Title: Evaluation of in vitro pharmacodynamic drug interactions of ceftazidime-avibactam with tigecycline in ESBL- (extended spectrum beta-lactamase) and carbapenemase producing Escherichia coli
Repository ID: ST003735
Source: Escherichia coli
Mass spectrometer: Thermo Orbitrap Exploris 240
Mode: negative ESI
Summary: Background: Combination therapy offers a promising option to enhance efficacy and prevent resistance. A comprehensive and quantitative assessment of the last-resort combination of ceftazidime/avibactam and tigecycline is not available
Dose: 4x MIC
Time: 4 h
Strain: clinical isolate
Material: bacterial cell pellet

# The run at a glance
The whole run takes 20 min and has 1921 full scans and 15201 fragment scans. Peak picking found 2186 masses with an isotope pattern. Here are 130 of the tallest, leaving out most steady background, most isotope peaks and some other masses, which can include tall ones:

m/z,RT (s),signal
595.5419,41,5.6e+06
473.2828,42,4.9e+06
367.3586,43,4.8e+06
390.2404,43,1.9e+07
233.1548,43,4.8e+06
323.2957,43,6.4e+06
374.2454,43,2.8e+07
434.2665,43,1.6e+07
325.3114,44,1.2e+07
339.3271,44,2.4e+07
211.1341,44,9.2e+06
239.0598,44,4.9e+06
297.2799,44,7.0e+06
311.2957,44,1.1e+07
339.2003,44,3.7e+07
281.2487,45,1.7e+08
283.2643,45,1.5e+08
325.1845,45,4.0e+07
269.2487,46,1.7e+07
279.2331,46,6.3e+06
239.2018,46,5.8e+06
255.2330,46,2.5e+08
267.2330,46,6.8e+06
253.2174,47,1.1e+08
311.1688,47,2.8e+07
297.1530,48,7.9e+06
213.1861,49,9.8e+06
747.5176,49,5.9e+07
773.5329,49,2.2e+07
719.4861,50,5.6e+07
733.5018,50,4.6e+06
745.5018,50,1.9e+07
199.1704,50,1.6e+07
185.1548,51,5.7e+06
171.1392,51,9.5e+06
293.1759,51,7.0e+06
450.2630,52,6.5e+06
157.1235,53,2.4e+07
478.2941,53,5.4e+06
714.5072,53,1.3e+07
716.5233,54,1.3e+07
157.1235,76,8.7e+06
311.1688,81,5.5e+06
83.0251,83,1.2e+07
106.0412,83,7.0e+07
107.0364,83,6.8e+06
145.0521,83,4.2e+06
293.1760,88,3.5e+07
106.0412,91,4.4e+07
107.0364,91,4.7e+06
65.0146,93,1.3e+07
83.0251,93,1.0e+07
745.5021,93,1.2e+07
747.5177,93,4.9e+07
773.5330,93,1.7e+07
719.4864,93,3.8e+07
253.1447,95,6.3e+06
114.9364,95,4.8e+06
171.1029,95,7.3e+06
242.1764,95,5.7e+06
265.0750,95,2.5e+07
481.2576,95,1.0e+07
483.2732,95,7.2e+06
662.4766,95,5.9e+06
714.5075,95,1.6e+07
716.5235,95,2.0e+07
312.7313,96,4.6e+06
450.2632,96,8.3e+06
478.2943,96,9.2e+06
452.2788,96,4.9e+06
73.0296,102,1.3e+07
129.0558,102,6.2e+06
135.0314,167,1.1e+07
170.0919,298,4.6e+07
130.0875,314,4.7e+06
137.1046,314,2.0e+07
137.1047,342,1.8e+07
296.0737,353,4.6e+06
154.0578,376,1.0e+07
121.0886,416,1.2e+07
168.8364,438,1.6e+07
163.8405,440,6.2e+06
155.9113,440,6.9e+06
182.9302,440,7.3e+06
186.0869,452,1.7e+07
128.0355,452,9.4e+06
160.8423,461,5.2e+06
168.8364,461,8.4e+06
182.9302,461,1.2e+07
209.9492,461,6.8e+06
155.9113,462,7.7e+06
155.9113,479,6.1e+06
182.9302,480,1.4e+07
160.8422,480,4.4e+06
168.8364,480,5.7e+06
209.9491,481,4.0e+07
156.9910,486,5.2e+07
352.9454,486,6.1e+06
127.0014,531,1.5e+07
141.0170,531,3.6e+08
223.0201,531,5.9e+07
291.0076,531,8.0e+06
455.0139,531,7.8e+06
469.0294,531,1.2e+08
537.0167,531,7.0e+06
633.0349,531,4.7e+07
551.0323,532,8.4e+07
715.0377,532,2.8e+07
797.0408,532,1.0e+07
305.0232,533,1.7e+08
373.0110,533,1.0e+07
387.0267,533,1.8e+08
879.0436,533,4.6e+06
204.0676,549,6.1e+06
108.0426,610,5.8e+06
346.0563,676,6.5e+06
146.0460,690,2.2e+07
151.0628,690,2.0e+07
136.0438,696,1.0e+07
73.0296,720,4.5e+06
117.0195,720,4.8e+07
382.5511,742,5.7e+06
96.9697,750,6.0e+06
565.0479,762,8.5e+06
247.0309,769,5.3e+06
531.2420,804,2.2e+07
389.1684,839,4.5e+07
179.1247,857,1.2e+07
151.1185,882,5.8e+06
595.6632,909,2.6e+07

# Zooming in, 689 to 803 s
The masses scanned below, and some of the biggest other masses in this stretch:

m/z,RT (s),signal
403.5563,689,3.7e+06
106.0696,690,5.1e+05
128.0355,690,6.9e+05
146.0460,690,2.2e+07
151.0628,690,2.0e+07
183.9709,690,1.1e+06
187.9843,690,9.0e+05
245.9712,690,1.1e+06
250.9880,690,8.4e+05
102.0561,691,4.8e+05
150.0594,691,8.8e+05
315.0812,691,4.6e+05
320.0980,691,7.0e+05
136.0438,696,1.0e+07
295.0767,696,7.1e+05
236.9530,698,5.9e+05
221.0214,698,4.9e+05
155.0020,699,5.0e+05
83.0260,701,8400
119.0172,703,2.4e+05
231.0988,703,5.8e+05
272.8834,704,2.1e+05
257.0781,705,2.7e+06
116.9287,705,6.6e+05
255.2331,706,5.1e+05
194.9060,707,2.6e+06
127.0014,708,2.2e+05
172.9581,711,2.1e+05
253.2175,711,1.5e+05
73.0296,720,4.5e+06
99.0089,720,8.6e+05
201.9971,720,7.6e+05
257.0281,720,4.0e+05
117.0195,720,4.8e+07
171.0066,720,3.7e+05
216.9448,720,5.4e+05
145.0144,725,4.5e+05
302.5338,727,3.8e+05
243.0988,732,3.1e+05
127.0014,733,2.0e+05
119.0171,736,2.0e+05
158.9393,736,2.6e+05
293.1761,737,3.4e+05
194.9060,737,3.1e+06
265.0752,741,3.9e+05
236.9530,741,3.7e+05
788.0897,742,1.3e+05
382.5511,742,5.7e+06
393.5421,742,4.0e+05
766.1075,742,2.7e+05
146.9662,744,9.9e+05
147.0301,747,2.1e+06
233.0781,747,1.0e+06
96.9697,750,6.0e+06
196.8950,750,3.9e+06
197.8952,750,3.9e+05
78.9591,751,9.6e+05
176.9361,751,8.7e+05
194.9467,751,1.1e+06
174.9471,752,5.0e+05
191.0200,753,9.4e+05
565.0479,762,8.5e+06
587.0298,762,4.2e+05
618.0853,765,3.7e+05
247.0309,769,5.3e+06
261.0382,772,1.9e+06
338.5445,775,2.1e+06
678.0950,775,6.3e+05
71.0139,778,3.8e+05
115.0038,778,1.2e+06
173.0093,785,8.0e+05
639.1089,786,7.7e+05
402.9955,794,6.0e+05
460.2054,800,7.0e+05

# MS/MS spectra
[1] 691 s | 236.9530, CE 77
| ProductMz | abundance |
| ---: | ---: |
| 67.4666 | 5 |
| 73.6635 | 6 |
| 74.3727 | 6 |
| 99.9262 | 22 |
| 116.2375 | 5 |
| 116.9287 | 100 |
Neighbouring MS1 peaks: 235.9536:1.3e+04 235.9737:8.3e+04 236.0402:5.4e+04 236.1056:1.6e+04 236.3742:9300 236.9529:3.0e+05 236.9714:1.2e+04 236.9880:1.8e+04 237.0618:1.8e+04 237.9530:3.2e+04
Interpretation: Likely inorganic or metal-containing ion. This scan alone may not settle the call. Confidence 0.78.

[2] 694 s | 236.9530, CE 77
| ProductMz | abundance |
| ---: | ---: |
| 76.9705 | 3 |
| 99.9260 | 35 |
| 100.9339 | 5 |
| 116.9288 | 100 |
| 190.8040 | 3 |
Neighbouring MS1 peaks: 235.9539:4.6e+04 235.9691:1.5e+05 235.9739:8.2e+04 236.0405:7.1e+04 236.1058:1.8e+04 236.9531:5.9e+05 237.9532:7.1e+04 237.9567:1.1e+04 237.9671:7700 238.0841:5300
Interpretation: Likely inorganic or metal-containing ion. This scan alone may not settle the call. Confidence 0.78.

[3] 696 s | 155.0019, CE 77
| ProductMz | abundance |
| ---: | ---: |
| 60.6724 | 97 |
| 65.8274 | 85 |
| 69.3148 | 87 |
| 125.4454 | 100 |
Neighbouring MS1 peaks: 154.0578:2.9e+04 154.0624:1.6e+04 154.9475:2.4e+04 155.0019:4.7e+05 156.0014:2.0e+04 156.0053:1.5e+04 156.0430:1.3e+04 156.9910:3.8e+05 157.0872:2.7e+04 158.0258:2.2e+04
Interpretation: Tentative composition C3H7O5S-. This scan alone may not settle the call. Much of the strong signal is not assigned to this ion.

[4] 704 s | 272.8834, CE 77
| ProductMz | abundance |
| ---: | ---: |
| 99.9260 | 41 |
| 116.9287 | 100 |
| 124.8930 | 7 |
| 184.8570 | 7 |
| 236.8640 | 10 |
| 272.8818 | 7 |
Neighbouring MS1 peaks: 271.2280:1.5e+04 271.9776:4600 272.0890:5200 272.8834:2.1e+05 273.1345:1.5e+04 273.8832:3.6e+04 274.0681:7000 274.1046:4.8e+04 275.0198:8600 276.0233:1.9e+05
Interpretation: Likely inorganic or metal-containing ion. This scan alone may not settle the call. Confidence 0.78.

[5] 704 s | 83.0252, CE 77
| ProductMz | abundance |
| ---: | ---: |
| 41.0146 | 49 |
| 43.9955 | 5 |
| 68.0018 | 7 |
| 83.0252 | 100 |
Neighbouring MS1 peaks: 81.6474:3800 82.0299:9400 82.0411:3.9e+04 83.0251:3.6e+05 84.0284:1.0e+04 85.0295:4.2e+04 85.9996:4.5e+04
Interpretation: Ion C3H3N2O-, likely [M-H]- of C3H4N2O; structure open. Confidence 0.74.
Peak assignments: 83.0252 = precursor | 68.0018 = C2N2O-•

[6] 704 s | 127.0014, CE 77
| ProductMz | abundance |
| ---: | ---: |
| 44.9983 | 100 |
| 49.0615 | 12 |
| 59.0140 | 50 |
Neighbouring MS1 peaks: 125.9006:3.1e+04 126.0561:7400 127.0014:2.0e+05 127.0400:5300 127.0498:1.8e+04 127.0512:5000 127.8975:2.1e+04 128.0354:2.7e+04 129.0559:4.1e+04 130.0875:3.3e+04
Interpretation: Reads as salt cluster ion (C3H4O4Na-). This scan alone may not settle the call. Confidence 0.95.

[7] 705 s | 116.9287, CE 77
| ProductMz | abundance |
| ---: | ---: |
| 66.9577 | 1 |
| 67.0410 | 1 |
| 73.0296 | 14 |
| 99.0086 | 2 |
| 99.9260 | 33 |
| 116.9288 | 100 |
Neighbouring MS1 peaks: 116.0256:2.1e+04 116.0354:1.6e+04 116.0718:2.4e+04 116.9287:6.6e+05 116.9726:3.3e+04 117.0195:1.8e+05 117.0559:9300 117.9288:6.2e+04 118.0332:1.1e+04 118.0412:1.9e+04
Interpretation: Unknown.

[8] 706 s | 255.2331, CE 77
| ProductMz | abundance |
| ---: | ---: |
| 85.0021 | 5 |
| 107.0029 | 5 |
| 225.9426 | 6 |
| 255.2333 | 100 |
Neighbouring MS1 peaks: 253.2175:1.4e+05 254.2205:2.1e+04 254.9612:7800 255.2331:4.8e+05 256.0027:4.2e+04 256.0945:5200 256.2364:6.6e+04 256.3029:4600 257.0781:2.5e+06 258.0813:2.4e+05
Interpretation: The ion is C16H31O2-.

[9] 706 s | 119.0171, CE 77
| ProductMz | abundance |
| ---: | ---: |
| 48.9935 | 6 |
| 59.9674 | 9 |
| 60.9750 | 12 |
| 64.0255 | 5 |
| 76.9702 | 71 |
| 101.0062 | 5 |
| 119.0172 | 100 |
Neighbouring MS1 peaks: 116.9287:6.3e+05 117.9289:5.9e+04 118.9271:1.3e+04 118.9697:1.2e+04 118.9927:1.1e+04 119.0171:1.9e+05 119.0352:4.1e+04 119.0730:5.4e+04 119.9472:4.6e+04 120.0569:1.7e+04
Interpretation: Tentative composition C4H7O2S-. Confidence 0.51.
Peak assignments: 119.0172 = precursor | 101.0062 = C4H5OS- | 76.9702 = CHO2S- | 60.9750 = CHOS-

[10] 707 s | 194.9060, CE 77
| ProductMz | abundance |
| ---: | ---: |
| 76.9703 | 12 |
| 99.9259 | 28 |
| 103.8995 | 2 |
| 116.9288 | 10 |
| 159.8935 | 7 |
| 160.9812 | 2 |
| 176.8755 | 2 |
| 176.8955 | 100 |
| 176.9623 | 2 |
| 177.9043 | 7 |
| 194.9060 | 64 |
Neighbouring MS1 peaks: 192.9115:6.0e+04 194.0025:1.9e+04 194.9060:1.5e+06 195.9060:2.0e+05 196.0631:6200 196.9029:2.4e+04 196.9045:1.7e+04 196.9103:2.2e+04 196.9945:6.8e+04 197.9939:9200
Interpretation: Likely inorganic or metal-containing ion. Confidence 0.80.

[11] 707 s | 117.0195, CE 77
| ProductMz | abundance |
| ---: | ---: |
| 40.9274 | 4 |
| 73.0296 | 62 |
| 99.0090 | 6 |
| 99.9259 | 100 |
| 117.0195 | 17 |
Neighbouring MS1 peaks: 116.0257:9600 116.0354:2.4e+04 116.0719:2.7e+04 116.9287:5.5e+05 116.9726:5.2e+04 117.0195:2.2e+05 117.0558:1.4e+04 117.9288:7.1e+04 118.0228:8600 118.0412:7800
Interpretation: The ion is C4H5O4-. The spectrum may be mixed.

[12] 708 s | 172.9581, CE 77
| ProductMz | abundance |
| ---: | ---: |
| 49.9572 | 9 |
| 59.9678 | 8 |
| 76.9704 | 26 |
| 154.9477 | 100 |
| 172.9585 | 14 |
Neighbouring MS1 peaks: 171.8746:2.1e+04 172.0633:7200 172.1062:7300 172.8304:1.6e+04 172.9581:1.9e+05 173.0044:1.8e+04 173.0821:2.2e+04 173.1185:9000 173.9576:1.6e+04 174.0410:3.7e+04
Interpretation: Tentative composition C2H5O5S2-. This scan alone may not settle the call. Confidence 0.70.
Peak assignments: 172.9585 = precursor | 154.9477 = C2H3O4S2- | 76.9704 = CHO2S-

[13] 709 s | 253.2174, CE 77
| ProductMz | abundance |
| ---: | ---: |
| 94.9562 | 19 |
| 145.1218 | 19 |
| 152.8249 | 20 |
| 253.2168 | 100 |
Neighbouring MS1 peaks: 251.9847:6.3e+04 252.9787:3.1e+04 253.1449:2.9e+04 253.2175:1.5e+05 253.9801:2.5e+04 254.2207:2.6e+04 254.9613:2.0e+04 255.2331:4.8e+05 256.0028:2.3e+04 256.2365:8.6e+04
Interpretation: The ion is C16H29O2-.

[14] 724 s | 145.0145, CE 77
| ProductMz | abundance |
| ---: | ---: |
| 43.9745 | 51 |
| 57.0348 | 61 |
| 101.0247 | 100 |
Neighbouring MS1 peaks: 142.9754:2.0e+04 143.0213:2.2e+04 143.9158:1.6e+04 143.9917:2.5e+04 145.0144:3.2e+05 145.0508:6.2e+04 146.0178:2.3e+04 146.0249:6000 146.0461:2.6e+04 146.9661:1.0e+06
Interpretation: The ion is C5H5O5-. Confidence 1.00.
Peak assignments: 101.0247 = C4H5O3- | 57.0348 = C3H5O-

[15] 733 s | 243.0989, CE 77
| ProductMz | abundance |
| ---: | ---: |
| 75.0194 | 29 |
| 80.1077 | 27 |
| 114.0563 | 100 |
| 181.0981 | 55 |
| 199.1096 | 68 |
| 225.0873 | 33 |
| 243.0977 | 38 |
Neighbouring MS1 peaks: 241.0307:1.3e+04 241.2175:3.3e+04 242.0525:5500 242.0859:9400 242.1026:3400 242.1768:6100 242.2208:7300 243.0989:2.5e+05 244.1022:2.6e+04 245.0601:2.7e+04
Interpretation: Ion C10H15N2O5-, likely [M-H]- of C10H16N2O5; structure open. Confidence 0.99.
Peak assignments: 243.0977 = precursor | 199.1096 = C9H15N2O3- | 181.0981 = C9H13N2O2- | 114.0563 = C5H8NO2-
Structure candidates for C10H16N2O5 [M-H]-, most likely first: Prolylglutamic acid, O=C(O)CCC(NC(=O)C1CCCN1)C(=O)O, p=0.10 | Glu-Pro, NC(CCC(=O)O)C(=O)N1CCCC1C(=O)O, p=0.04 | NC(=O)CCC(C(=O)O)N1CCCC1C(=O)O (in silico), p=0.03 | none of these, p=0.83

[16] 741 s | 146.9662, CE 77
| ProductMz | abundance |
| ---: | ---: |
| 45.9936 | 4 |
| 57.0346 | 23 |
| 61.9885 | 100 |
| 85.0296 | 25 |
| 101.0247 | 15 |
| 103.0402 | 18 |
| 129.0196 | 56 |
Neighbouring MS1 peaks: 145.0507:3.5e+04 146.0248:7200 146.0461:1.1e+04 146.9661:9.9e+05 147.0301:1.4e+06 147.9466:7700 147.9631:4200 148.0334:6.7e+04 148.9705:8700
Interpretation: No annotation. The spectrum may be mixed.

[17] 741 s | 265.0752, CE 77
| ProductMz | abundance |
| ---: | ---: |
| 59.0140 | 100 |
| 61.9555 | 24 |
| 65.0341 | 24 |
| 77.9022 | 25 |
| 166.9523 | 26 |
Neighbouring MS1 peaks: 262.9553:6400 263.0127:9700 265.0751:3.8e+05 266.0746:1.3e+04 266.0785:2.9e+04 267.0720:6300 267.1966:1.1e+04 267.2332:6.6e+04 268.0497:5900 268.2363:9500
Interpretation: Tentative composition C10H17O6S-. This scan alone may not settle the call. Confidence 0.88.
Peak assignments: 59.0140 = C2H3O2-

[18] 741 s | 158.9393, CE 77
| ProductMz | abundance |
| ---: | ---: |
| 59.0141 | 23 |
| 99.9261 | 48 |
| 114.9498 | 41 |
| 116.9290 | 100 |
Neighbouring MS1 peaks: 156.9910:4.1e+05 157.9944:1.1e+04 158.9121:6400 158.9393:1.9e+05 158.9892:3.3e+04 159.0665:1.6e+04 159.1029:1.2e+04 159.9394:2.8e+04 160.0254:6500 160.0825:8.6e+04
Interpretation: Likely inorganic or metal-containing ion. Confidence 0.80.

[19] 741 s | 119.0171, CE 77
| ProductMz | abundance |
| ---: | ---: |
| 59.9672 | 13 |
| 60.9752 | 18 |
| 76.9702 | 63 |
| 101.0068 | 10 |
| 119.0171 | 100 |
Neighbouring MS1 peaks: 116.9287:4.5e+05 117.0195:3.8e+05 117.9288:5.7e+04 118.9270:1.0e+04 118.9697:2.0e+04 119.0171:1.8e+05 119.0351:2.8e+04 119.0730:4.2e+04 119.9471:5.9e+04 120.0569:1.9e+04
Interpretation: Tentative composition C4H7O2S-. Confidence 0.51.
Peak assignments: 119.0171 = precursor | 101.0068 = C4H5OS- | 76.9702 = CHO2S- | 60.9752 = CHOS-

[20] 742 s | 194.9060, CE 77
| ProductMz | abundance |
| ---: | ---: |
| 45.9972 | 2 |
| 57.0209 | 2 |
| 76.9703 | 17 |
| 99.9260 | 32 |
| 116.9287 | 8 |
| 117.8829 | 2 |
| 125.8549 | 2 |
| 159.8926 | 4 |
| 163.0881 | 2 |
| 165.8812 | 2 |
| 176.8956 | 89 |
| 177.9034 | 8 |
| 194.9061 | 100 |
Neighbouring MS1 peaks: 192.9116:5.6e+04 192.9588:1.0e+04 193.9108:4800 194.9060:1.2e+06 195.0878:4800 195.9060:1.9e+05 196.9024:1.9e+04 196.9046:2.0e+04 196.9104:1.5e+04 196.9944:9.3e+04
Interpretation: Likely inorganic or metal-containing ion. Confidence 0.80.

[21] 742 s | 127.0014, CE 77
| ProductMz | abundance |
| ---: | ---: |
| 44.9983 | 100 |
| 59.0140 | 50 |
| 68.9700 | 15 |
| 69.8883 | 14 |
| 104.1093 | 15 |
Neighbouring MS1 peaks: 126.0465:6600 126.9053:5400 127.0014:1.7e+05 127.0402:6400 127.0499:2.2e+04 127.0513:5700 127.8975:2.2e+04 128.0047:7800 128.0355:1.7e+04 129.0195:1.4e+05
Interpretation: Reads as salt cluster ion (C3H4O4Na-). Confidence 0.97.

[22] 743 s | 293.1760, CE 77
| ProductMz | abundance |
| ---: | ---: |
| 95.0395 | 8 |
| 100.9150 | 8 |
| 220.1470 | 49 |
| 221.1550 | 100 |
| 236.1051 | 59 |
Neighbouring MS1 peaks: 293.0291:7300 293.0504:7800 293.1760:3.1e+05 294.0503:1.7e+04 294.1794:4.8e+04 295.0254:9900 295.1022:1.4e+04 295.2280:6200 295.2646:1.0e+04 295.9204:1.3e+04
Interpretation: Ion C17H25O4-, likely [M-H]- of C17H26O4; structure open. Confidence 0.70. Class: Prenol lipids.
Peak assignments: 236.1051 = C13H16O4-• | 221.1550 = C14H21O2- | 220.1470 = C14H20O2-•

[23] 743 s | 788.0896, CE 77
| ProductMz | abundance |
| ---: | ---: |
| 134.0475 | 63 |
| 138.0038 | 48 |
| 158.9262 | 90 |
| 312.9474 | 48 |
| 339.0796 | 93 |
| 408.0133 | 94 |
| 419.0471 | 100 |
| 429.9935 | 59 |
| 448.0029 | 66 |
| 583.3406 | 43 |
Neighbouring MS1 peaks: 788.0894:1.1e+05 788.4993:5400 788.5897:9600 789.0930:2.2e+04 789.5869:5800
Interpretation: The ion is C21H34N7NaO16P3S-. This ion alone may not settle the call. Confidence 0.90.

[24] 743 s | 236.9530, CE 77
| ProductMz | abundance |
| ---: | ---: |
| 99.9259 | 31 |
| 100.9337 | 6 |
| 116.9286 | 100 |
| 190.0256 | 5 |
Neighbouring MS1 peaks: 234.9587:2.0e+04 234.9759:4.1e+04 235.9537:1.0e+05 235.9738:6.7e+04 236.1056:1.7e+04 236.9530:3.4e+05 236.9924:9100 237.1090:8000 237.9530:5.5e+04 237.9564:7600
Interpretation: Likely inorganic or metal-containing ion. This scan alone may not settle the call. Confidence 0.78.

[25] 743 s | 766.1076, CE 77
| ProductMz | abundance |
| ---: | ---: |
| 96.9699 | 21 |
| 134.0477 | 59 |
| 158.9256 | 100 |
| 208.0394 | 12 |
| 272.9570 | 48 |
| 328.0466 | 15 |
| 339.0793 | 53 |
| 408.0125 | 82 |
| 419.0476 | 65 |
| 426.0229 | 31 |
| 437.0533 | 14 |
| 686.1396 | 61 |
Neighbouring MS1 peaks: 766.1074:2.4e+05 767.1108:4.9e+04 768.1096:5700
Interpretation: [M-H]- of C21H36N7O16P3S, probably Coenzyme a, CC(C)(COP(=O)(O)OP(=O)(O)OCC1OC(n2cnc3c(N)ncnc32)C(O)C1OP(=O)(O)O)C(O)C(=O)NCCC(=O)NCCS. Confidence 0.75. Class: Purine nucleotides.
Peak assignments: 134.0477 = C5H4N5- deprotonated adenine | 96.9699 = H2O4P- dihydrogen phosphate
Structure candidates for C21H36N7O16P3S [M-H]-, most likely first: Coenzyme a, CC(C)(COP(=O)(O)OP(=O)(O)OCC1OC(n2cnc3c(N)ncnc32)C(O)C1OP(=O)(O)O)C(O)C(=O)NCCC(=O)NCCS, p=0.75 | none of these, p=0.25

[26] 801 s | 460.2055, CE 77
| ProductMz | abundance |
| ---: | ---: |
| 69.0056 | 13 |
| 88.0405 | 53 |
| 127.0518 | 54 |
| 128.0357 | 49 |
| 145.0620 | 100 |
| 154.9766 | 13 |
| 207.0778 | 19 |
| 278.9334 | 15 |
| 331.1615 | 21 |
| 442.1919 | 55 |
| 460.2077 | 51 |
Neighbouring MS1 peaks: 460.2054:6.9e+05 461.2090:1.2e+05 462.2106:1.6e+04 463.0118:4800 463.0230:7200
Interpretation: The ion is C18H30N5O9-. Confidence 0.95.
Peak assignments: 460.2077 = precursor | 207.0778 = C10H11N2O3- | 145.0620 = C5H9N2O3- | 128.0357 = C5H6NO3- | 127.0518 = C5H7N2O2- | 88.0405 = C3H6NO2-

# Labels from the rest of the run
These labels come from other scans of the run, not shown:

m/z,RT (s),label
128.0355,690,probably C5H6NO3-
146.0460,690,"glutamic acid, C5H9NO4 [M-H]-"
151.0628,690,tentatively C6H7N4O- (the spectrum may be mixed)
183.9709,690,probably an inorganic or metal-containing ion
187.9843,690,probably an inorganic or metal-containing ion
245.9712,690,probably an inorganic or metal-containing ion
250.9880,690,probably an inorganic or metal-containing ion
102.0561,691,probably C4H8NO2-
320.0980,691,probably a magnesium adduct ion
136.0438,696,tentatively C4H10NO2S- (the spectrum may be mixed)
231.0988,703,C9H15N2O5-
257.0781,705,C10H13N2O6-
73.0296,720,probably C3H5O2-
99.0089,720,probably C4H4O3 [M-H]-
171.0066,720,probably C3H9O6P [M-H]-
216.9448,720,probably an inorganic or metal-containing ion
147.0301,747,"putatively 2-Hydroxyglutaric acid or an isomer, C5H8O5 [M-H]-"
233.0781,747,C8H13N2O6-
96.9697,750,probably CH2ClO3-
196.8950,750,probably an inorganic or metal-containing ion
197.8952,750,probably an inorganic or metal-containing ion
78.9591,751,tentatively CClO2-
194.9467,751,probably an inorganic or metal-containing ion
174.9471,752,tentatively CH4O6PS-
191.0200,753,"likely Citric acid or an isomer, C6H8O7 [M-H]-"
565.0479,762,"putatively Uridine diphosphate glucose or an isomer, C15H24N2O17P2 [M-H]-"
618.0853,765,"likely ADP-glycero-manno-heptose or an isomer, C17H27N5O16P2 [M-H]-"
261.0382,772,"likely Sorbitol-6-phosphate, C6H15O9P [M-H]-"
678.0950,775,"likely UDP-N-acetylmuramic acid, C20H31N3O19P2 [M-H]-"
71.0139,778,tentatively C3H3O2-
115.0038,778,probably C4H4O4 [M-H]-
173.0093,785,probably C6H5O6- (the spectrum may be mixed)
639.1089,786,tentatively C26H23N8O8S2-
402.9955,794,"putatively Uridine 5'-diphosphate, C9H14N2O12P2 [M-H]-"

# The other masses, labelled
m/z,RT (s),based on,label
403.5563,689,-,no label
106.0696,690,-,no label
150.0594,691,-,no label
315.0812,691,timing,probably [2M+Na-2H]- of the molecule that gives 146.0460 (glutamic acid)
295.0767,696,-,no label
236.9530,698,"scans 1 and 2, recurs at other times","probably an inorganic or metal-containing ion (perhaps background, or a peak's tail)"
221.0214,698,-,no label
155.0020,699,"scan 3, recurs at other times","tentatively C3H7O5S- (the spectrum may be mixed) (perhaps background, or a peak's tail)"
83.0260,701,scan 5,probably C3H4N2O [M-H]-
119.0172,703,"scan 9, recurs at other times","tentatively C4H7O2S- (perhaps background, or a peak's tail)"
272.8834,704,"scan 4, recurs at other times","probably an inorganic or metal-containing ion (perhaps background, or a peak's tail)"
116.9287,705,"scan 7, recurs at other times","no label (perhaps background, or a peak's tail)"
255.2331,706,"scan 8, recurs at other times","probably C16H31O2- (perhaps background, or a peak's tail)"
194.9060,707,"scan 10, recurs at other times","probably an inorganic or metal-containing ion (perhaps background, or a peak's tail)"
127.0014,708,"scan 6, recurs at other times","probably a salt cluster ion (perhaps background, or a peak's tail)"
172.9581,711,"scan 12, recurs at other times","tentatively C2H5O5S2- (perhaps background, or a peak's tail)"
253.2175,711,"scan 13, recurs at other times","probably C16H29O2- (perhaps background, or a peak's tail)"
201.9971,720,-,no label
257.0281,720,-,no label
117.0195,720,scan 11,probably C4H5O4- (the spectrum may be mixed)
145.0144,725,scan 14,C5H5O5-
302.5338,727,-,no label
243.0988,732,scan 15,probably C10H16N2O5 [M-H]-
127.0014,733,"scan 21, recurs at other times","probably a salt cluster ion (perhaps background, or a peak's tail)"
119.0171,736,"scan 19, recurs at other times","tentatively C4H7O2S- (perhaps background, or a peak's tail)"
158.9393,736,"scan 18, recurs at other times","probably an inorganic or metal-containing ion (perhaps background, or a peak's tail)"
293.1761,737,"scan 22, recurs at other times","probably C17H26O4 [M-H]- (perhaps background, or a peak's tail)"
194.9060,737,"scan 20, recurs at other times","probably an inorganic or metal-containing ion (perhaps background, or a peak's tail)"
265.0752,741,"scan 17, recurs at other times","tentatively C10H17O6S- (perhaps background, or a peak's tail)"
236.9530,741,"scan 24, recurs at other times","probably an inorganic or metal-containing ion (perhaps background, or a peak's tail)"
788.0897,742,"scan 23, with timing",probably [M+Na-2H]- of the molecule that gives 766.1075 (likely Coenzyme a)
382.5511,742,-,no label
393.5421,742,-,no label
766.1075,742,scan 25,"likely Coenzyme a, C21H36N7O16P3S [M-H]-"
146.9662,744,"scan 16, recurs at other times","no label (perhaps background, or a peak's tail)"
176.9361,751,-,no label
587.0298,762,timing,probably [M+Na-2H]- of the molecule that gives 565.0479 (putatively Uridine diphosphate glucose or an isomer)
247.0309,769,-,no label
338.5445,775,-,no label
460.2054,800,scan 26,C18H30N5O9-

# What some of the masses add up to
- At 690 s, 2 masses probably come from one molecule, glutamic acid (C5H9NO4): 146.0460 [M-H]- and 315.0812 [2M+Na-2H]-.
- At 742 s, 2 masses probably come from one molecule, likely Coenzyme a (C21H36N7O16P3S): 766.1075 [M-H]- and 788.0897 [M+Na-2H]-.
- At 762 s, 2 masses probably come from one molecule, putatively Uridine diphosphate glucose or an isomer (C15H24N2O17P2): 565.0479 [M-H]- and 587.0298 [M+Na-2H]-.